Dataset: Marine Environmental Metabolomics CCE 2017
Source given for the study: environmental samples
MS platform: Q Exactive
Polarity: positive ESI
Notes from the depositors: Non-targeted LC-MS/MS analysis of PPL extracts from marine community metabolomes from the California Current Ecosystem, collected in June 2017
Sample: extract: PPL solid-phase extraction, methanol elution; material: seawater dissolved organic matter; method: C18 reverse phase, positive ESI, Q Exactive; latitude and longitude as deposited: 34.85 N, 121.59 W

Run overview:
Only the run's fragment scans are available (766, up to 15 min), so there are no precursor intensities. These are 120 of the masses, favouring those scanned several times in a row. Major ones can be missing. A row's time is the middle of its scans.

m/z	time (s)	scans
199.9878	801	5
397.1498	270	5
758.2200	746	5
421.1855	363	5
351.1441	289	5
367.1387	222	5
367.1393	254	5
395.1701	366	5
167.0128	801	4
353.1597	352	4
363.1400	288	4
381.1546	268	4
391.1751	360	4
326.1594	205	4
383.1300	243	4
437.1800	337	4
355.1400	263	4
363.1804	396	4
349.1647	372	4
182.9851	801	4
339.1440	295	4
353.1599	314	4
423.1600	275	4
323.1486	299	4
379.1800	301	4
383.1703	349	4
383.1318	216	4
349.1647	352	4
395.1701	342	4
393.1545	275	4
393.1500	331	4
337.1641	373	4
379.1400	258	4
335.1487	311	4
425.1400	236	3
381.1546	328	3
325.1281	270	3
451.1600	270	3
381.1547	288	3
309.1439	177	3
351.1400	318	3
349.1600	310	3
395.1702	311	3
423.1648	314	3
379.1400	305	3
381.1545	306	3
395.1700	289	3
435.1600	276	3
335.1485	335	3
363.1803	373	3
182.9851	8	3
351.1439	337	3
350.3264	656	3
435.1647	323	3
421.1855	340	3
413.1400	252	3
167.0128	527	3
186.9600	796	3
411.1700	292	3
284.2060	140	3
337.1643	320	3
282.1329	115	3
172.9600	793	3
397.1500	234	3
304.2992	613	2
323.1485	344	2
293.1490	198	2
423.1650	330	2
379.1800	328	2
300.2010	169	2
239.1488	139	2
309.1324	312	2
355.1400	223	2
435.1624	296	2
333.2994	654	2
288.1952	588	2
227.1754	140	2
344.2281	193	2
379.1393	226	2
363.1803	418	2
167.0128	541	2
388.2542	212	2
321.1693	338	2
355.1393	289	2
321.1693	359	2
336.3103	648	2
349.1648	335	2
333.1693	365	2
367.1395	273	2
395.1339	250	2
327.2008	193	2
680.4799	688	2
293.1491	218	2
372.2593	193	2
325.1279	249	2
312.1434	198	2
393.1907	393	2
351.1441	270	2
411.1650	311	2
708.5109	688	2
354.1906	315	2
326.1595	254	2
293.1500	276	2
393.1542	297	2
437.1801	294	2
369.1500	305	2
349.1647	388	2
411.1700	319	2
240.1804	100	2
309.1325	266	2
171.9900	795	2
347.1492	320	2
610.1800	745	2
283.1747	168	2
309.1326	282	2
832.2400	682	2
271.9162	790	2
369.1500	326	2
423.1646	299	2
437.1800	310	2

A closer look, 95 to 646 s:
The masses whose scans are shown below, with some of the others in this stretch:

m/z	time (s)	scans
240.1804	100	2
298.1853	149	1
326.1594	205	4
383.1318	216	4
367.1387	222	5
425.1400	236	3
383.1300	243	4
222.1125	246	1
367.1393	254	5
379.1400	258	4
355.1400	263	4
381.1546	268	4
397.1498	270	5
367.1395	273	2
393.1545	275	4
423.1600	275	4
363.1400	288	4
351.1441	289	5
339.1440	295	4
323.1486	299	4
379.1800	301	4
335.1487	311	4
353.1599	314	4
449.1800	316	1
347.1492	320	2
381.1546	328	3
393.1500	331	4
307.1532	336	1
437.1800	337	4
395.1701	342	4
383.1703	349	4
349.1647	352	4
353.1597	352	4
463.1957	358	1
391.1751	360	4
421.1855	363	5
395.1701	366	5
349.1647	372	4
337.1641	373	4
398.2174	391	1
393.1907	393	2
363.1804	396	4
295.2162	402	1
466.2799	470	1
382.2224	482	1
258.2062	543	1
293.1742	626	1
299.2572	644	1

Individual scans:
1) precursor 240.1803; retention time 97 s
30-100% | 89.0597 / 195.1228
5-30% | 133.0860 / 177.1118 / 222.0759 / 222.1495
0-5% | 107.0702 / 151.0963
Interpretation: C10H26NO5+; most likely C10H22O5 as [M+NH4]+. No structure assigned. Estimated probability 0.94. Likely class: Organooxygen compounds.
Peaks:
  195.1228 = C8H19O5+ loss of C2H7N
  177.1118 = C8H17O4+
  151.0963 = C6H15O4+ loss of C4H11NO
  107.0702 = C4H11O3+ loss of C6H15NO2
  89.0597 = C4H9O2+
Candidates for C10H22O5 [M+NH4]+, with the chance of each:
  3,6,9,12-Tetraoxatetradecan-1-ol, CCOCCOCCOCCOCCO: 0.43
  something else: 0.57

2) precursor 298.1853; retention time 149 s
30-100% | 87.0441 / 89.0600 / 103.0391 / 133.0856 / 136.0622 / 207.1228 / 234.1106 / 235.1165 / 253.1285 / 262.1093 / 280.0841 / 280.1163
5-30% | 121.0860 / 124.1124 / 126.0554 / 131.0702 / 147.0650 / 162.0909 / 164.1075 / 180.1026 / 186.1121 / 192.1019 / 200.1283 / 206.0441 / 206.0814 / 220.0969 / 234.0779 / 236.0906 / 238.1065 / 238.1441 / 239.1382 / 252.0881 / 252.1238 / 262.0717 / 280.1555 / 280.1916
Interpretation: The ion is C12H28NO7+. Estimated probability 0.96.
Peaks:
  253.1285 = C10H21O7+ loss of C2H7N
  207.1228 = C9H19O5+ loss of C3H9NO2
  200.1283 = C10H18NO3+
  186.1121 = C9H16NO3+
  180.1026 = C10H14NO2+
  164.1075 = C10H14NO+
  162.0909 = C10H12NO+
  147.0650 = C6H11O4+
  133.0856 = C6H13O3+ loss of C6H15NO4
  131.0702 = C6H11O3+
  121.0860 = C5H13O3+ loss of C7H15NO4
  103.0391 = C4H7O3+
  89.0600 = C4H9O2+
  87.0441 = C4H7O2+

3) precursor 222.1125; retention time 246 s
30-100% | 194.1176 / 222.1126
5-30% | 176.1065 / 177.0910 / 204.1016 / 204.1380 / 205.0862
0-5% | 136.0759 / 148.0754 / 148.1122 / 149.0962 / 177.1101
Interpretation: The ion is C12H16NO3+. Estimated probability 1.00.
Peaks:
  222.1126 = C12H16NO3+ precursor
  205.0862 = C12H13O3+ loss of NH3
  204.1016 = C12H14NO2+ loss of H2O
  194.1176 = C11H16NO2+ loss of CO
  177.0910 = C11H13O2+ loss of CH3NO
  176.1065 = C11H14NO+ loss of CH2O2
  149.0962 = C10H13O+ loss of C2H3NO2
  148.1122 = C10H14N+ loss of C2H2O3
  148.0754 = C9H10NO+ loss of C3H6O2
  136.0759 = C8H10NO+ loss of C4H6O2

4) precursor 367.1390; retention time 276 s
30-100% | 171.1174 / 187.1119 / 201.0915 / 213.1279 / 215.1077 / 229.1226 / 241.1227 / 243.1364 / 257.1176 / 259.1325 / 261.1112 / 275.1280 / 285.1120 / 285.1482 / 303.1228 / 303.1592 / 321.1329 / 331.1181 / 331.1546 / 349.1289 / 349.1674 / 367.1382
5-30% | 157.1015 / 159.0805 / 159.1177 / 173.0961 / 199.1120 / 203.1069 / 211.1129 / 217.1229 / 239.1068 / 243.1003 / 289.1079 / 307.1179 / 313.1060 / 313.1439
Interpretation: C18H23O8+; most likely C18H22O8 as [M+H]+. No structure assigned. Estimated probability 0.90.
Peaks:
  367.1382 = C18H23O8+ precursor
  349.1289 = C18H21O7+ loss of H2O
  331.1181 = C18H19O6+ loss of 2 H2O
  321.1329 = C17H21O6+ loss of CH2O2
  307.1179 = C16H19O6+ loss of C2H4O2
  303.1228 = C17H19O5+ loss of CH2O2 + H2O
  289.1079 = C16H17O5+ loss of C2H6O3
  285.1120 = C17H17O4+
  275.1280 = C16H19O4+ loss of C2H4O4
  259.1325 = C16H19O3+ loss of C2H4O5
  257.1176 = C16H17O3+ loss of C2H6O5
  241.1227 = C16H17O2+ loss of C2H6O6
  239.1068 = C16H15O2+
  229.1226 = C15H17O2+ loss of C3H6O6
  217.1229 = C14H17O2+ loss of C4H6O6
  215.1077 = C14H15O2+ loss of C4H8O6
  213.1279 = C15H17O+ loss of C3H6O7
  211.1129 = C15H15O+ loss of C3H8O7
  203.1069 = C13H15O2+ loss of C5H8O6
  201.0915 = C13H13O2+ loss of C5H10O6
  199.1120 = C14H15O+ loss of C4H8O7
  187.1119 = C13H15O+ loss of C5H8O7
  173.0961 = C12H13O+ loss of C6H10O7
  171.1174 = C13H15+ loss of C5H8O8
  159.1177 = C12H15+
  159.0805 = C11H11O+
  157.1015 = C12H13+

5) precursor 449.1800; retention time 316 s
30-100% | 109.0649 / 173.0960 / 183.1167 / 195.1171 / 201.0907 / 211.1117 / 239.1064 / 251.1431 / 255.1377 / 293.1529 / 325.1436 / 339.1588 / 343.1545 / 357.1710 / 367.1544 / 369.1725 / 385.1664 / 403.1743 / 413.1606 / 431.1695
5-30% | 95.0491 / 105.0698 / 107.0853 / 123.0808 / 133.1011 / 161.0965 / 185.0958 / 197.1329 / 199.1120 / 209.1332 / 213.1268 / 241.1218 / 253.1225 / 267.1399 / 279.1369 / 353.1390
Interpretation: C23H29O9+; most likely C23H28O9 as [M+H]+. No structure assigned. Estimated probability 0.79.
Peaks:
  431.1695 = C23H27O8+ loss of H2O
  413.1606 = C23H25O7+ loss of 2 H2O
  403.1743 = C22H27O7+ loss of CH2O2
  367.1544 = C22H23O5+
  357.1710 = C21H25O5+ loss of C2H4O4
  353.1390 = C21H21O5+
  343.1545 = C20H23O5+ loss of C3H6O4
  339.1588 = C21H23O4+ loss of C2H6O5
  325.1436 = C20H21O4+ loss of C3H8O5
  293.1529 = C20H21O2+ loss of C3H8O7
  255.1377 = C17H19O2+ loss of C6H10O7
  253.1225 = C17H17O2+ loss of C6H12O7
  251.1431 = C18H19O+ loss of C5H10O8
  241.1218 = C16H17O2+
  239.1064 = C16H15O2+
  213.1268 = C15H17O+
  211.1117 = C15H15O+
  209.1332 = C16H17+
  201.0907 = C13H13O2+
  199.1120 = C14H15O+
  197.1329 = C15H17+
  195.1171 = C15H15+
  185.0958 = C13H13O+
  183.1167 = C14H15+
  173.0960 = C12H13O+
  161.0965 = C11H13O+
  133.1011 = C10H13+
  123.0808 = C8H11O+
  109.0649 = C7H9O+
  107.0853 = C8H11+
  105.0698 = C8H9+
  95.0491 = C6H7O+

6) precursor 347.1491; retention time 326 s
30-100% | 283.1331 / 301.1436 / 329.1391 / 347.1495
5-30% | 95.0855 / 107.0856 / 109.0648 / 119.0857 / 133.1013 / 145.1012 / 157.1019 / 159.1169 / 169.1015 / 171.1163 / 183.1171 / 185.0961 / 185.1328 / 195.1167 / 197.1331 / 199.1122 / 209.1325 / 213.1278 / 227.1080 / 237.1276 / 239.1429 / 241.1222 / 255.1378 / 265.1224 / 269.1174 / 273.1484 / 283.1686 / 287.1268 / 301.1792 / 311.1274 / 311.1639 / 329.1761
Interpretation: The ion is C19H23O6+. Estimated probability 1.00.
Peaks:
  347.1495 = C19H23O6+ precursor
  329.1391 = C19H21O5+ loss of H2O
  311.1274 = C19H19O4+ loss of 2 H2O
  301.1436 = C18H21O4+ loss of CH2O2
  283.1331 = C18H19O3+ loss of CH2O2 + H2O
  273.1484 = C17H21O3+ loss of C2H2O3
  269.1174 = C17H17O3+ loss of C2H6O3
  265.1224 = C18H17O2+
  255.1378 = C17H19O2+ loss of C2H4O4
  241.1222 = C16H17O2+ loss of C3H6O4
  239.1429 = C17H19O+ loss of C2H4O5
  237.1276 = C17H17O+ loss of C2H6O5
  213.1278 = C15H17O+ loss of C4H6O5
  209.1325 = C16H17+ loss of C3H6O6
  199.1122 = C14H15O+ loss of C5H8O5
  197.1331 = C15H17+ loss of C4H6O6
  195.1167 = C15H15+ loss of C4H8O6
  185.1328 = C14H17+ loss of C5H6O6
  185.0961 = C13H13O+ loss of C6H10O5
  183.1171 = C14H15+ loss of C5H8O6
  171.1163 = C13H15+ loss of C6H8O6
  169.1015 = C13H13+ loss of C6H10O6
  159.1169 = C12H15+ loss of C7H8O6
  157.1019 = C12H13+ loss of C7H10O6
  145.1012 = C11H13+
  133.1013 = C10H13+
  119.0857 = C9H11+
  109.0648 = C7H9O+
  107.0856 = C8H11+
  95.0855 = C7H11+

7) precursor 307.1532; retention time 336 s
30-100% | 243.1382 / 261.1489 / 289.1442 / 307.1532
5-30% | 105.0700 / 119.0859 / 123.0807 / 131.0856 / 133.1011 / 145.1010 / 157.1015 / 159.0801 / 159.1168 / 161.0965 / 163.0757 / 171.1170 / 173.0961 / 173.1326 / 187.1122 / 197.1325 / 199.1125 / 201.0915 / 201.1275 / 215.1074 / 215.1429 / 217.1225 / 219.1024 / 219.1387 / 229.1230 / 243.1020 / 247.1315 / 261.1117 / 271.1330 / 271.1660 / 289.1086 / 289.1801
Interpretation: The ion is C17H23O5+. Estimated probability 1.00.
Peaks:
  307.1532 = C17H23O5+ precursor
  289.1442 = C17H21O4+ loss of H2O
  271.1330 = C17H19O3+ loss of 2 H2O
  261.1489 = C16H21O3+ loss of CH2O2
  261.1117 = C15H17O4+ loss of C2H6O
  243.1382 = C16H19O2+ loss of CH2O2 + H2O
  243.1020 = C15H15O3+
  229.1230 = C15H17O2+ loss of C2H6O3
  219.1387 = C14H19O2+ loss of C3H4O3
  219.1024 = C13H15O3+ loss of C4H8O2
  217.1225 = C14H17O2+ loss of C3H6O3
  215.1429 = C15H19O+ loss of C2H4O4
  215.1074 = C14H15O2+ loss of C3H8O3
  201.1275 = C14H17O+ loss of C3H6O4
  201.0915 = C13H13O2+ loss of C4H10O3
  199.1125 = C14H15O+ loss of C3H8O4
  197.1325 = C15H17+ loss of C2H6O5
  187.1122 = C13H15O+ loss of C4H8O4
  173.1326 = C13H17+ loss of C4H6O5
  173.0961 = C12H13O+ loss of C5H10O4
  171.1170 = C13H15+ loss of C4H8O5
  163.0757 = C10H11O2+ loss of C7H12O3
  161.0965 = C11H13O+ loss of C6H10O4
  159.1168 = C12H15+ loss of C5H8O5
  159.0801 = C11H11O+ loss of C6H12O4
  157.1015 = C12H13+ loss of C5H10O5
  145.1010 = C11H13+ loss of C6H10O5
  133.1011 = C10H13+ loss of C7H10O5
  131.0856 = C10H11+ loss of C7H12O5
  123.0807 = C8H11O+ loss of C9H12O4
  119.0859 = C9H11+ loss of C8H12O5
  105.0700 = C8H9+

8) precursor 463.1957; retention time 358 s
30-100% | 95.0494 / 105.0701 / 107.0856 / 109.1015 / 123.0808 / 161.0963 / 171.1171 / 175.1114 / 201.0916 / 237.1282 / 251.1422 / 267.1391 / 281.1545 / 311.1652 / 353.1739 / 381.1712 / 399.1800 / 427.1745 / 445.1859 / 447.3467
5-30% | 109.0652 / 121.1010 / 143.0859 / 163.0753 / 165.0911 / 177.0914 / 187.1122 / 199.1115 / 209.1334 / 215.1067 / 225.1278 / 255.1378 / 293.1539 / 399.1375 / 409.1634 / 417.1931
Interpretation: The ion is C24H31O9+. Estimated probability 0.98.
Peaks:
  445.1859 = C24H29O8+ loss of H2O
  427.1745 = C24H27O7+ loss of 2 H2O
  399.1800 = C23H27O6+ loss of CH2O2 + H2O
  353.1739 = C22H25O4+ loss of C2H6O5
  311.1652 = C20H23O3+ loss of C4H8O6
  293.1539 = C20H21O2+ loss of C4H10O7
  281.1545 = C19H21O2+ loss of C5H10O7
  267.1391 = C18H19O2+ loss of C6H12O7
  255.1378 = C17H19O2+
  251.1422 = C18H19O+
  237.1282 = C17H17O+
  225.1278 = C16H17O+
  215.1067 = C14H15O2+
  209.1334 = C16H17+
  201.0916 = C13H13O2+
  199.1115 = C14H15O+
  187.1122 = C13H15O+
  177.0914 = C11H13O2+
  175.1114 = C12H15O+
  171.1171 = C13H15+
  165.0911 = C10H13O2+
  163.0753 = C10H11O2+
  161.0963 = C11H13O+
  143.0859 = C11H11+
  123.0808 = C8H11O+
  121.1010 = C9H13+
  109.1015 = C8H13+
  109.0652 = C7H9O+
  107.0856 = C8H11+
  105.0701 = C8H9+
  95.0494 = C6H7O+

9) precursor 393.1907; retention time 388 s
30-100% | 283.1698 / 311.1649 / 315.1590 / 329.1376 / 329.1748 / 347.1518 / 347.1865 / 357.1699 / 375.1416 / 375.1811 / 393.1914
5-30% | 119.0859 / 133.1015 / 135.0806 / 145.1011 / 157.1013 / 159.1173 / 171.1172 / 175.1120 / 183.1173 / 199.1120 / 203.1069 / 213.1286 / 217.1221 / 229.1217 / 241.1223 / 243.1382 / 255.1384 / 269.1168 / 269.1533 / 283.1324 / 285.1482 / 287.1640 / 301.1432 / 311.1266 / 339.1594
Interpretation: C21H29O7+; most likely C21H28O7 as [M+H]+. No structure assigned. Estimated probability 0.88. Likely class: Prenol lipids.
Peaks:
  393.1914 = C21H29O7+ precursor
  375.1811 = C21H27O6+ loss of H2O
  357.1699 = C21H25O5+ loss of 2 H2O
  347.1865 = C20H27O5+ loss of CH2O2
  339.1594 = C21H23O4+ loss of 3 H2O
  329.1748 = C20H25O4+ loss of CH2O2 + H2O
  329.1376 = C19H21O5+
  315.1590 = C19H23O4+ loss of C2H6O3
  311.1649 = C20H23O3+
  301.1432 = C18H21O4+ loss of C3H8O3
  287.1640 = C18H23O3+ loss of C3H6O4
  285.1482 = C18H21O3+ loss of C3H8O4
  283.1698 = C19H23O2+ loss of C2H6O5
  283.1324 = C18H19O3+
  269.1533 = C18H21O2+ loss of C3H8O5
  255.1384 = C17H19O2+ loss of C4H10O5
  243.1382 = C16H19O2+ loss of C5H10O5
  241.1223 = C16H17O2+ loss of C5H12O5
  229.1217 = C15H17O2+ loss of C6H12O5
  217.1221 = C14H17O2+ loss of C7H12O5
  203.1069 = C13H15O2+ loss of C8H14O5
  199.1120 = C14H15O+ loss of C7H14O6
  183.1173 = C14H15+
  175.1120 = C12H15O+
  171.1172 = C13H15+
  159.1173 = C12H15+
  157.1013 = C12H13+
  145.1011 = C11H13+
  135.0806 = C9H11O+
  133.1015 = C10H13+
  119.0859 = C9H11+

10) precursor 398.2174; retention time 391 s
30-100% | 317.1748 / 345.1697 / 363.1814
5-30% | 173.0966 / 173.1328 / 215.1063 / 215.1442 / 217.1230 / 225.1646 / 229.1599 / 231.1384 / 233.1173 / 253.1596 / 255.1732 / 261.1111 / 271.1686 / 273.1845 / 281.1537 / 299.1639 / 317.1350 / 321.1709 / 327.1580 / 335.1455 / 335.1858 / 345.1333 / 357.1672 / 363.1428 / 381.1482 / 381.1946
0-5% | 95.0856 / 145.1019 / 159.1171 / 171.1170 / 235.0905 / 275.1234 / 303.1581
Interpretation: C20H32NO7+; most likely C20H28O7 as [M+NH4]+. No structure assigned. Estimated probability 0.98.
Peaks:
  363.1814 = C20H27O6+ loss of H2O + NH3
  345.1697 = C20H25O5+ loss of 2 H2O + NH3
  335.1858 = C19H27O5+ loss of CH5NO2
  321.1709 = C18H25O5+ loss of C2H7NO2
  317.1748 = C19H25O4+
  299.1639 = C19H23O3+
  281.1537 = C19H21O2+
  273.1845 = C18H25O2+ loss of C2H7NO5
  271.1686 = C18H23O2+
  253.1596 = C18H21O+
  233.1173 = C14H17O3+ loss of C6H15NO4
  231.1384 = C15H19O2+ loss of C5H13NO5
  225.1646 = C17H21+
  217.1230 = C14H17O2+ loss of C6H15NO5
  215.1063 = C14H15O2+
  173.1328 = C13H17+
  173.0966 = C12H13O+
  171.1170 = C13H15+
  159.1171 = C12H15+
  145.1019 = C11H13+
  95.0856 = C7H11+

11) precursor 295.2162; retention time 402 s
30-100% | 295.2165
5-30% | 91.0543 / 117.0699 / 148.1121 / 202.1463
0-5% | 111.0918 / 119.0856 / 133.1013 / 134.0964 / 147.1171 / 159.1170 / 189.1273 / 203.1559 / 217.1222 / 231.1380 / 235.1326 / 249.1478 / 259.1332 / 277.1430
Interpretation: The ion is C20H27N2+. Estimated probability 1.00. Likely class: Organonitrogen compounds.
Peaks:
  295.2165 = C20H27N2+ precursor
  202.1463 = C13H18N2+•
  159.1170 = C12H15+ loss of C8H12N2
  148.1121 = C10H14N+ loss of C10H13N
  147.1171 = C11H15+ loss of C9H12N2
  134.0964 = C9H12N+ loss of C11H15N
  133.1013 = C10H13+ loss of C10H14N2
  119.0856 = C9H11+ loss of C11H16N2
  117.0699 = C9H9+ loss of C11H18N2
  111.0918 = C6H11N2+ loss of C14H16
  91.0543 = C7H7+

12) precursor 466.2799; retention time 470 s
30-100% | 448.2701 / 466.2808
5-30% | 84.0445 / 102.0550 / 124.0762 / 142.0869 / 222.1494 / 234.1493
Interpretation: C25H40NO7+; most likely C25H39NO7 as [M+H]+. No structure assigned. Estimated probability 0.72.
Peaks:
  466.2808 = C25H40NO7+ precursor
  448.2701 = C25H38NO6+ loss of H2O
  234.1493 = C14H20NO2+
  222.1494 = C13H20NO2+
  142.0869 = C7H12NO2+
  124.0762 = C7H10NO+
  102.0550 = C4H8NO2+
  84.0445 = C4H6NO+

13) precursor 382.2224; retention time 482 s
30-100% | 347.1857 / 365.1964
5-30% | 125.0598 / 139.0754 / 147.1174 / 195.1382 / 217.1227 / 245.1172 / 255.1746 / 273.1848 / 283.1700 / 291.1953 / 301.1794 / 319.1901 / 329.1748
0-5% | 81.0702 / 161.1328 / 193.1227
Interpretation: C20H32NO6+; most likely C20H28O6 as [M+NH4]+. No structure assigned. Estimated probability 0.99.
Peaks:
  365.1964 = C20H29O6+ loss of NH3
  347.1857 = C20H27O5+ loss of H2O + NH3
  329.1748 = C20H25O4+ loss of 2 H2O + NH3
  319.1901 = C19H27O4+ loss of CH5NO2
  301.1794 = C19H25O3+
  291.1953 = C18H27O3+ loss of C2H5NO3
  283.1700 = C19H23O2+
  273.1848 = C18H25O2+ loss of C2H7NO4
  255.1746 = C18H23O+
  217.1227 = C14H17O2+ loss of C6H15NO4
  195.1382 = C12H19O2+ loss of C8H13NO4
  193.1227 = C12H17O2+ loss of C8H15NO4
  161.1328 = C12H17+
  147.1174 = C11H15+
  139.0754 = C8H11O2+
  125.0598 = C7H9O2+
  81.0702 = C6H9+

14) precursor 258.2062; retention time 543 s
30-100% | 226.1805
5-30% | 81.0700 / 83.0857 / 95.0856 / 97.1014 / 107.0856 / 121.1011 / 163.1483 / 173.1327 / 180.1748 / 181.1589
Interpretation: The ion is C14H28NO3+. Estimated probability 1.00. Likely class: Fatty Acyls.
Peaks:
  226.1805 = C13H24NO2+ loss of CH4O
  181.1589 = C12H21O+ loss of C2H7NO2
  180.1748 = C12H22N+ loss of C2H6O3
  173.1327 = C13H17+
  163.1483 = C12H19+
  121.1011 = C9H13+
  107.0856 = C8H11+
  97.1014 = C7H13+ loss of C7H15NO3
  95.0856 = C7H11+ loss of C7H17NO3
  83.0857 = C6H11+ loss of C8H17NO3
  81.0700 = C6H9+ loss of C8H19NO3

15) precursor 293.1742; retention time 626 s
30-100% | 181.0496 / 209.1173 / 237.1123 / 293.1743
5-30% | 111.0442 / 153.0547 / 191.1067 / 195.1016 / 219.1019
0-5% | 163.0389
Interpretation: The ion is C17H25O4+. Estimated probability 0.99.
Peaks:
  293.1743 = C17H25O4+ precursor
  237.1123 = C13H17O4+ loss of C4H8
  219.1019 = C13H15O3+ loss of C4H10O
  209.1173 = C12H17O3+ loss of C5H8O
  195.1016 = C11H15O3+ loss of C6H10O
  191.1067 = C12H15O2+ loss of C5H10O2
  181.0496 = C9H9O4+ loss of C8H16
  163.0389 = C9H7O3+ loss of C8H18O
  153.0547 = C8H9O3+ loss of C9H16O
  111.0442 = C6H7O2+ loss of C11H18O2

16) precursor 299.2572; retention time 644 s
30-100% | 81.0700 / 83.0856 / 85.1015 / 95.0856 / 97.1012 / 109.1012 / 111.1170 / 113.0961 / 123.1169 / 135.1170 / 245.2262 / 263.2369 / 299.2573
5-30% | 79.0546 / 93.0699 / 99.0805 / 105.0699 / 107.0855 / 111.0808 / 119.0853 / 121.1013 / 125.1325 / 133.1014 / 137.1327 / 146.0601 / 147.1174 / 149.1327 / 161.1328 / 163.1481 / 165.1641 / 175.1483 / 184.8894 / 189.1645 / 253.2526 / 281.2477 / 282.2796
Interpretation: The ion is C18H35O3+. Estimated probability 1.00.
Peaks:
  299.2573 = C18H35O3+ precursor
  281.2477 = C18H33O2+ loss of H2O
  263.2369 = C18H31O+ loss of 2 H2O
  253.2526 = C17H33O+ loss of CH2O2
  245.2262 = C18H29+ loss of 3 H2O
  165.1641 = C12H21+ loss of C6H14O3
  163.1481 = C12H19+
  161.1328 = C12H17+
  149.1327 = C11H17+
  147.1174 = C11H15+
  137.1327 = C10H17+ loss of C8H18O3
  135.1170 = C10H15+
  133.1014 = C10H13+
  125.1325 = C9H17+ loss of C9H18O3
  123.1169 = C9H15+ loss of C9H20O3
  121.1013 = C9H13+
  119.0853 = C9H11+
  113.0961 = C7H13O+ loss of C11H22O2
  111.1170 = C8H15+ loss of C10H20O3
  111.0808 = C7H11O+ loss of C11H24O2
  109.1012 = C8H13+ loss of C10H22O3
  107.0855 = C8H11+
  105.0699 = C8H9+
  99.0805 = C6H11O+
  97.1012 = C7H13+
  95.0856 = C7H11+
  93.0699 = C7H9+
  85.1015 = C6H13+
  83.0856 = C6H11+
  81.0700 = C6H9+
  79.0546 = C6H7+

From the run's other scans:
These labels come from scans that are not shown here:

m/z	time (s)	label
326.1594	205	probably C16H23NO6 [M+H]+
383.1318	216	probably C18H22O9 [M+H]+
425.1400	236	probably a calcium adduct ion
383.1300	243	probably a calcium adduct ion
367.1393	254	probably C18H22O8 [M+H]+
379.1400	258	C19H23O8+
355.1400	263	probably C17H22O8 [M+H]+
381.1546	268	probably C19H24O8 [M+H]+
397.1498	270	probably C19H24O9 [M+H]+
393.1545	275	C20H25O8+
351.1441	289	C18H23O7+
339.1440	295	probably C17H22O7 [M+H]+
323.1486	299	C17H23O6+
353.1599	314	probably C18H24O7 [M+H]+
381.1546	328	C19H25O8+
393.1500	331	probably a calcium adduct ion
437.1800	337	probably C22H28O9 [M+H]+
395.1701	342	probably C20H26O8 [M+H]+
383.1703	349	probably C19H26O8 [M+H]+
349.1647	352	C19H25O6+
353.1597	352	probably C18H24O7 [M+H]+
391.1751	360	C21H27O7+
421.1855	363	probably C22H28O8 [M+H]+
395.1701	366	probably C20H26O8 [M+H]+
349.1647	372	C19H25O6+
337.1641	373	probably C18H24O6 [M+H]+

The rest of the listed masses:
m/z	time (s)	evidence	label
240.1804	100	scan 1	probably C10H22O5 [M+NH4]+
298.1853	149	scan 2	C12H28NO7+
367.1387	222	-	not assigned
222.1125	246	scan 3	C12H16NO3+
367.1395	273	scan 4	probably C18H22O8 [M+H]+
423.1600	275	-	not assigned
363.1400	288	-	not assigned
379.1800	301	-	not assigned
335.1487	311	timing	probably [M+H-H2O]+ of the molecule that gives 353.1599 (C18H24O7)
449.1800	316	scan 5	probably C23H28O9 [M+H]+
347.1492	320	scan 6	C19H23O6+
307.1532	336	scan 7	C17H23O5+
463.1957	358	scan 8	C24H31O9+
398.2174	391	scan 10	probably C20H28O7 [M+NH4]+
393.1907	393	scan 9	probably C21H28O7 [M+H]+
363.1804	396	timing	probably [M+H-H2O]+ of the molecule that gives 398.2174 (C20H28O7)
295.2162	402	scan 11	C20H27N2+
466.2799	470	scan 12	probably C25H39NO7 [M+H]+
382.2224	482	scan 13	probably C20H28O6 [M+NH4]+
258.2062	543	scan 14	C14H28NO3+
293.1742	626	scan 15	C17H25O4+
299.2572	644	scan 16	C18H35O3+

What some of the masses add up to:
- At 314 s, 2 masses probably come from one molecule, C18H24O7: 353.1599 [M+H]+ and 335.1487 [M+H-H2O]+.
- At 391 s, 2 masses probably come from one molecule, C20H28O7: 398.2174 [M+NH4]+ and 363.1804 [M+H-H2O]+.